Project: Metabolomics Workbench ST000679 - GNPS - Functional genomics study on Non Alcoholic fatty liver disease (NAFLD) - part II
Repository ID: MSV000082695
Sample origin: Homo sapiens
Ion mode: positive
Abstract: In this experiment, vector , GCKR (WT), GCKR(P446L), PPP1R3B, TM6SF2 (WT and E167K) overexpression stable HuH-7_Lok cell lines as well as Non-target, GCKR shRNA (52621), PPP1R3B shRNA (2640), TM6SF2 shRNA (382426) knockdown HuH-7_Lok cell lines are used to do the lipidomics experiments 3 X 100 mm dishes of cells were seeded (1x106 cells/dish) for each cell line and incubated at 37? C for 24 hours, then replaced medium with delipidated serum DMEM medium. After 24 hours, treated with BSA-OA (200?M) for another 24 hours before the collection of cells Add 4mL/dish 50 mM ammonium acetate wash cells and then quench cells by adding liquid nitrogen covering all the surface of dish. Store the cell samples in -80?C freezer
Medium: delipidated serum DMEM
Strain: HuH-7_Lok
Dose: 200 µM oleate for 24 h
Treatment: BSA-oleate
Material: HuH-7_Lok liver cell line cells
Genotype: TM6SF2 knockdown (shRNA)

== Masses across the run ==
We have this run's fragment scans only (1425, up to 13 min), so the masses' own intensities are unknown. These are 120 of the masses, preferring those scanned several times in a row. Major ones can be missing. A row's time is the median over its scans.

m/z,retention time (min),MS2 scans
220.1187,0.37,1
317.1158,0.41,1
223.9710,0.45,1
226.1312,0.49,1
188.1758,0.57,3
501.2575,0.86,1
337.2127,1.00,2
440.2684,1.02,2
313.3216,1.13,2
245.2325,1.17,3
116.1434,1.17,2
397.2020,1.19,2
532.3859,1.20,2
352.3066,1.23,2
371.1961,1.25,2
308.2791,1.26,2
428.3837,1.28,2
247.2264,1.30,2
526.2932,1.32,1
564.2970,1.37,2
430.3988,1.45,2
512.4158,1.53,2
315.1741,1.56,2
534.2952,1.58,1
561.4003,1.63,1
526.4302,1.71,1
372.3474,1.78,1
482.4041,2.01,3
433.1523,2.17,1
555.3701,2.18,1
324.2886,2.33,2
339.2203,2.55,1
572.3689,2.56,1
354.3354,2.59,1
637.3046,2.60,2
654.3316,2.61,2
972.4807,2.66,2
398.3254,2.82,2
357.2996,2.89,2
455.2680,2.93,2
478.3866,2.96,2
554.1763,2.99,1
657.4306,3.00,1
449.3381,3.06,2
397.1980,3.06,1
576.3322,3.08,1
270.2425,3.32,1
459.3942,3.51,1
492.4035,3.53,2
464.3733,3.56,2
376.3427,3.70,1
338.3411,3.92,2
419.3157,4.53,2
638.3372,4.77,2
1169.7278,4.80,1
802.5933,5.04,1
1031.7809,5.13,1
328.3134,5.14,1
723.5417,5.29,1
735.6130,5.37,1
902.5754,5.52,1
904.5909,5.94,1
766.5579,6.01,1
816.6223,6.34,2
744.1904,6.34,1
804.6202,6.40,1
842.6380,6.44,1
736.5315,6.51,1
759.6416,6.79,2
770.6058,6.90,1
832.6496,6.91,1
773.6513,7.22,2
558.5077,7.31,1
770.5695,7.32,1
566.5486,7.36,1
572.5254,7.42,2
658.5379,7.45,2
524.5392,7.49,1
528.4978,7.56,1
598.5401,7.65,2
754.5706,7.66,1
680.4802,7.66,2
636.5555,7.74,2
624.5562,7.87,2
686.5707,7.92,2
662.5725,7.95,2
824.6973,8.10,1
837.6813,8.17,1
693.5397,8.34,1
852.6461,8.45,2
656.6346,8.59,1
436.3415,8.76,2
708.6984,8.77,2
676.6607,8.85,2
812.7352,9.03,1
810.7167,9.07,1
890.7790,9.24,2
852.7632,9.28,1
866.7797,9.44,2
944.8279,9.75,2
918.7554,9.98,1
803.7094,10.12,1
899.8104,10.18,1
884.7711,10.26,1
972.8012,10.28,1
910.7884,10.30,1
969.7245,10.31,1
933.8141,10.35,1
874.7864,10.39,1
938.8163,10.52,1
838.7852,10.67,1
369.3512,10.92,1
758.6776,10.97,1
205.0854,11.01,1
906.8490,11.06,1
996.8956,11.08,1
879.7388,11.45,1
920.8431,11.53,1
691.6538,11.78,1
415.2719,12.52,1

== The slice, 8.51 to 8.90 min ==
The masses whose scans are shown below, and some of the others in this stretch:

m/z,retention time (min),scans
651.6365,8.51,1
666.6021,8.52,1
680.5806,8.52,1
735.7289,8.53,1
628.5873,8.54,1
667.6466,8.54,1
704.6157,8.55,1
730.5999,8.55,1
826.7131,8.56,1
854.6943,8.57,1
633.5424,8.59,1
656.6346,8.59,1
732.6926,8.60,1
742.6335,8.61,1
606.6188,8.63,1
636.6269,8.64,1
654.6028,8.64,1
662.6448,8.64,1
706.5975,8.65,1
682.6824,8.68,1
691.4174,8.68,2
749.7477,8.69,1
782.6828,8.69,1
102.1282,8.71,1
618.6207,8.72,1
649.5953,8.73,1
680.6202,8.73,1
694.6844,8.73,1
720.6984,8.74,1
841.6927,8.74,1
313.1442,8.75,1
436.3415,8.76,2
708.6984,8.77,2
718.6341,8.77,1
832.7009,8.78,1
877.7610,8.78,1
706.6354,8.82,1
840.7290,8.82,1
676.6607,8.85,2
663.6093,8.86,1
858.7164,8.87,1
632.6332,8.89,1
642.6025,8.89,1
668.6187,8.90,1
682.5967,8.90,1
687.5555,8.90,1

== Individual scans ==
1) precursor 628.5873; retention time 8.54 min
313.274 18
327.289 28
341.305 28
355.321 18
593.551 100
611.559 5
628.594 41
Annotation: Assigned ions: 593.551 C38H73O4+, 355.321 C22H43O3+, 341.305 C21H41O3+, 327.289 C20H39O3+. Fragments are those of a diacylglycerol. Mass fits DG 35:0, C38H74O5, as [M+NH4]+. Only the total of carbons and double bonds is known.

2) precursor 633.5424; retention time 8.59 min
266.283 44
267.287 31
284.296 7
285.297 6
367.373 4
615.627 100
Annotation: Appears at about the same time as scan 1, and together they fit one molecule, C38H74O5, as [M+NH4]+ there and [M+Na]+ here. That would make the ion C38H74NaO5+.

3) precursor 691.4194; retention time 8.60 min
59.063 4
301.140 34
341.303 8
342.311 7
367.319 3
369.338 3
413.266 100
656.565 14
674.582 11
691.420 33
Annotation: Likely formula C40H60O8 ([M+Na]+, ion C40H60NaO8+). (p = 0.72)

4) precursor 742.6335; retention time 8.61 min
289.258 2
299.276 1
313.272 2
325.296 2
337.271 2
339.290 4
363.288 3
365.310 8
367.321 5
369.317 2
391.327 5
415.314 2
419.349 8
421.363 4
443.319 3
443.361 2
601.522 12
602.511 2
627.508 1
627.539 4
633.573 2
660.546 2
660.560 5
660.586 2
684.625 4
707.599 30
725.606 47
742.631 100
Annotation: Best ion formula, uncertain: C47H84NO5+.

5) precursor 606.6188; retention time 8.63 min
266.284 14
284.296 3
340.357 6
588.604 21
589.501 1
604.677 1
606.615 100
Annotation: Ion formula C40H80NO2+; adduct and structure open. (p = 1.00). Likely class: Sphingolipids.
Chance of each structure for C40H79NO2 [M+H]+:
N-[(E,2S,3R)-3-hydroxyoctadec-4-en-2-yl]docosanamide, CCCCCCCCCCCCCC=CC(O)C(C)NC(=O)CCCCCCCCCCCCCCCCCCCCC, p=43%
CCCCCCCCCCCCCC=CC(O)CCNC(=O)CCCCCCCCCCCCCCCCCCCCC (in silico), p=3%
CCCCCCCCCCCCCC=CCC(CO)NC(=O)CCCCCCCCCCCCCCCCCCCCC (in silico), p=3%
other, p=51%

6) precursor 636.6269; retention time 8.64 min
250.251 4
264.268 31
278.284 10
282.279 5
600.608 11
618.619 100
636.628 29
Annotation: Assigned ions: 618.619 C41H80NO2+, 264.268 C18H34N+. ceramide; Cer 41:1;O2; C41H81NO3; [M+H]+. Sum composition; the individual chains are not resolved.

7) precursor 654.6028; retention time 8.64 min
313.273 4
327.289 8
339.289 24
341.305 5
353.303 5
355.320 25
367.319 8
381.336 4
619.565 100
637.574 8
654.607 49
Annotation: Assigned ions: 619.565 C40H75O4+, 355.320 C22H43O3+, 339.289 C21H39O3+. [M+NH4]+ of DG 37:1, C40H76O5 (rule-based lipid annotation). Sum composition; the individual chains are not resolved.

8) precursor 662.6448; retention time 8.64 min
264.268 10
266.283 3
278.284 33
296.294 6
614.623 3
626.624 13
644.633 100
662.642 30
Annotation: Assigned ions: 644.633 C43H82NO2+, 278.284 C19H36N+. Ion formula C43H84NO3+; adduct and structure open. (p = 1.00) Likely class: Sphingolipids.

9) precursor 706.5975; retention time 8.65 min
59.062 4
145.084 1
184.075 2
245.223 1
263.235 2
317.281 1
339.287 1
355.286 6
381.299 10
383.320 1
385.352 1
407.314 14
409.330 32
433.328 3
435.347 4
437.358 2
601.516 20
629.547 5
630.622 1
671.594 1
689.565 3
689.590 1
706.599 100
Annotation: Best ion formula, uncertain: C43H80NO6+.

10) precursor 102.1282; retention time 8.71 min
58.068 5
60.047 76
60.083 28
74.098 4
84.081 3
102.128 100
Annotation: Best ion formula, uncertain: C6H16N+.

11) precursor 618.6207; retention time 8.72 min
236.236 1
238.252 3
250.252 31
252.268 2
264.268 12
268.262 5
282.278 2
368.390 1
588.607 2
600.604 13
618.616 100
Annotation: Fragment formulas: 600.604 C41H78NO+, 250.252 C17H32N+. [M+H-H2O]+ of Cer 41:1;O2, C41H81NO3 (rule-based lipid annotation).

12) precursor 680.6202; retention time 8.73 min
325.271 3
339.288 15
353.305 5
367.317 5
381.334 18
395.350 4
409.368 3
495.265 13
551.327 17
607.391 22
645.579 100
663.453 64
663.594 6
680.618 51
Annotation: Best ion formula, uncertain: C42H82NO5+.

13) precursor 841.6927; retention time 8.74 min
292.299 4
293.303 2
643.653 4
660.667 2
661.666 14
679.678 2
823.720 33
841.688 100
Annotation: Best ion formula, uncertain: C51H94NaO7+. This ion alone may not settle the call.

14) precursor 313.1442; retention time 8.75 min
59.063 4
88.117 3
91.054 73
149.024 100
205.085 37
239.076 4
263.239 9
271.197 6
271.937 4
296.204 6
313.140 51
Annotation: Ranked ion formulas (unconfirmed): C19H21O4+, score 0.72. The first would be C19H20O4 as [M+H]+. Assuming C19H21O4+: peaks explained: 205.085 C12H13O3+, 149.024 C8H5O3+, 91.054 C7H7+.

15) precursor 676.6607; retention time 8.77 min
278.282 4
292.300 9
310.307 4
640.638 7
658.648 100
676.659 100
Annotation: Assigned ions: 658.648 C44H84NO2+, 640.638 C44H82NO+, 292.300 C20H38N+. A weak lead: Cer 44:2;O2, C44H85NO3, [M+H]+. (p = 0.98)

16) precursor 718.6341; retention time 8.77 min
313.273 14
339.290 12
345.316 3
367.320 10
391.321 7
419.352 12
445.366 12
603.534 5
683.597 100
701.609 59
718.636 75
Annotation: Best ion formula, uncertain: C45H84NO5+.

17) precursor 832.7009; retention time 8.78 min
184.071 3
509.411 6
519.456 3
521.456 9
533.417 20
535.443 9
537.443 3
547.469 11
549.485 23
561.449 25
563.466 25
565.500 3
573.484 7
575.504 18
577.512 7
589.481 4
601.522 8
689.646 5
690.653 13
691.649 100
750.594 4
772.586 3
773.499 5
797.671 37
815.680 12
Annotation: Best ion formula, uncertain: C51H94NO7+. (p = 0.59)

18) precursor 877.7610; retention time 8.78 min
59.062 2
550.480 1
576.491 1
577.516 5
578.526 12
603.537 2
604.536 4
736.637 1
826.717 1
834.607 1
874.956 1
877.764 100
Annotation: Best ion formula, uncertain: C53H101N2O7+. This ion alone may not settle the call. (p = 0.70)

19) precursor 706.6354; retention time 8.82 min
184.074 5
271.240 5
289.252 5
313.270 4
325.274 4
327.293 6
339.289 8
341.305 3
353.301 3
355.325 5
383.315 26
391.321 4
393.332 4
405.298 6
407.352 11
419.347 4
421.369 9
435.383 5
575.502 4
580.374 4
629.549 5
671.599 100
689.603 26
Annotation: Best ion formula, uncertain: C44H84NO5+.

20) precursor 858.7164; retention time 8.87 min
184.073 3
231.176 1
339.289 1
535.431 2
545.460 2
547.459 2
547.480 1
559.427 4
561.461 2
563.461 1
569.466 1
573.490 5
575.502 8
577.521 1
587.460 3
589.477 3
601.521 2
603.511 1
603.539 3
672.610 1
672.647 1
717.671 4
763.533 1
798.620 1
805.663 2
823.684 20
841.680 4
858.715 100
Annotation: Peaks explained: 823.684 C53H91O6+, 575.502 C37H67O4+, 573.490 C37H65O4+. Best ion formula, uncertain: C53H96NO7+. (p = 0.67)

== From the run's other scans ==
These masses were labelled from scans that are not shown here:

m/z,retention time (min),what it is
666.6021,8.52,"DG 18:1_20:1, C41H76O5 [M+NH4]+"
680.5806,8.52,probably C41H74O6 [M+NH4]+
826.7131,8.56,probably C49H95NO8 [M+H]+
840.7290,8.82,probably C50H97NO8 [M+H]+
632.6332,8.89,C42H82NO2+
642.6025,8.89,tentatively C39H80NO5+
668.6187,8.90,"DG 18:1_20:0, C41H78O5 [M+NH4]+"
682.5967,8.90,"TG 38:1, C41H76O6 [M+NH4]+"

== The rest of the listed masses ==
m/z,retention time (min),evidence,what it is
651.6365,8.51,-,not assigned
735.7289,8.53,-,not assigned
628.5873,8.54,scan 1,"DG 35:0, C38H74O5 [M+NH4]+"
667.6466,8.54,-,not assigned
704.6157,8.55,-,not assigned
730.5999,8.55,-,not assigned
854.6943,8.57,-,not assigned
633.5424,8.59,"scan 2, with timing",probably [M+Na]+ of the molecule that gives 628.5873 (DG 35:0)
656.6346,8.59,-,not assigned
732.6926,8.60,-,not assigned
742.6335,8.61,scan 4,tentatively C47H84NO5+
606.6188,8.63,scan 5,C40H80NO2+
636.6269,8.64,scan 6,"Cer 41:1;O2, C41H81NO3 [M+H]+"
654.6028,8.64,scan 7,"DG 37:1, C40H76O5 [M+NH4]+"
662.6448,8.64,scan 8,C43H84NO3+
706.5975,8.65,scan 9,tentatively C43H80NO6+
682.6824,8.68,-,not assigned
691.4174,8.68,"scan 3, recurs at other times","probably C40H60O8 [M+Na]+ (perhaps background, or a peak's tail)"
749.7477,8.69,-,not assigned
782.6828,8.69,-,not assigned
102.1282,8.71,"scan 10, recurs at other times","tentatively C6H16N+ (perhaps background, or a peak's tail)"
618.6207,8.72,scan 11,"Cer 41:1;O2, C41H81NO3 [M+H-H2O]+"
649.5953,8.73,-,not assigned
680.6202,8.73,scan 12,tentatively C42H82NO5+
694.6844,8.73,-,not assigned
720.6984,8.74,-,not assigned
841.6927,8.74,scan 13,tentatively C51H94NaO7+
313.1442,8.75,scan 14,not assigned
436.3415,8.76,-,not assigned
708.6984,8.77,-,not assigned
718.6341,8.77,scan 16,tentatively C45H84NO5+
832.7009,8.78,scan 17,tentatively C51H94NO7+
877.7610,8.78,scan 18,tentatively C53H101N2O7+
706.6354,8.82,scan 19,tentatively C44H84NO5+
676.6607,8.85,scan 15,"tentatively Cer 44:2;O2, C44H85NO3 [M+H]+"
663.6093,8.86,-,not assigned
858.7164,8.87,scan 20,tentatively C53H96NO7+
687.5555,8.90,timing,probably [M+Na]+ of the molecule that gives 682.5967 (TG 38:1)

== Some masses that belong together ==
- At 8.54 min, 2 masses probably come from one molecule, DG 35:0 (C38H74O5): 628.5873 [M+NH4]+ and 633.5424 [M+Na]+.
- At 8.90 min, 2 masses probably come from one molecule, TG 38:1 (C41H76O6): 682.5967 [M+NH4]+ and 687.5555 [M+Na]+.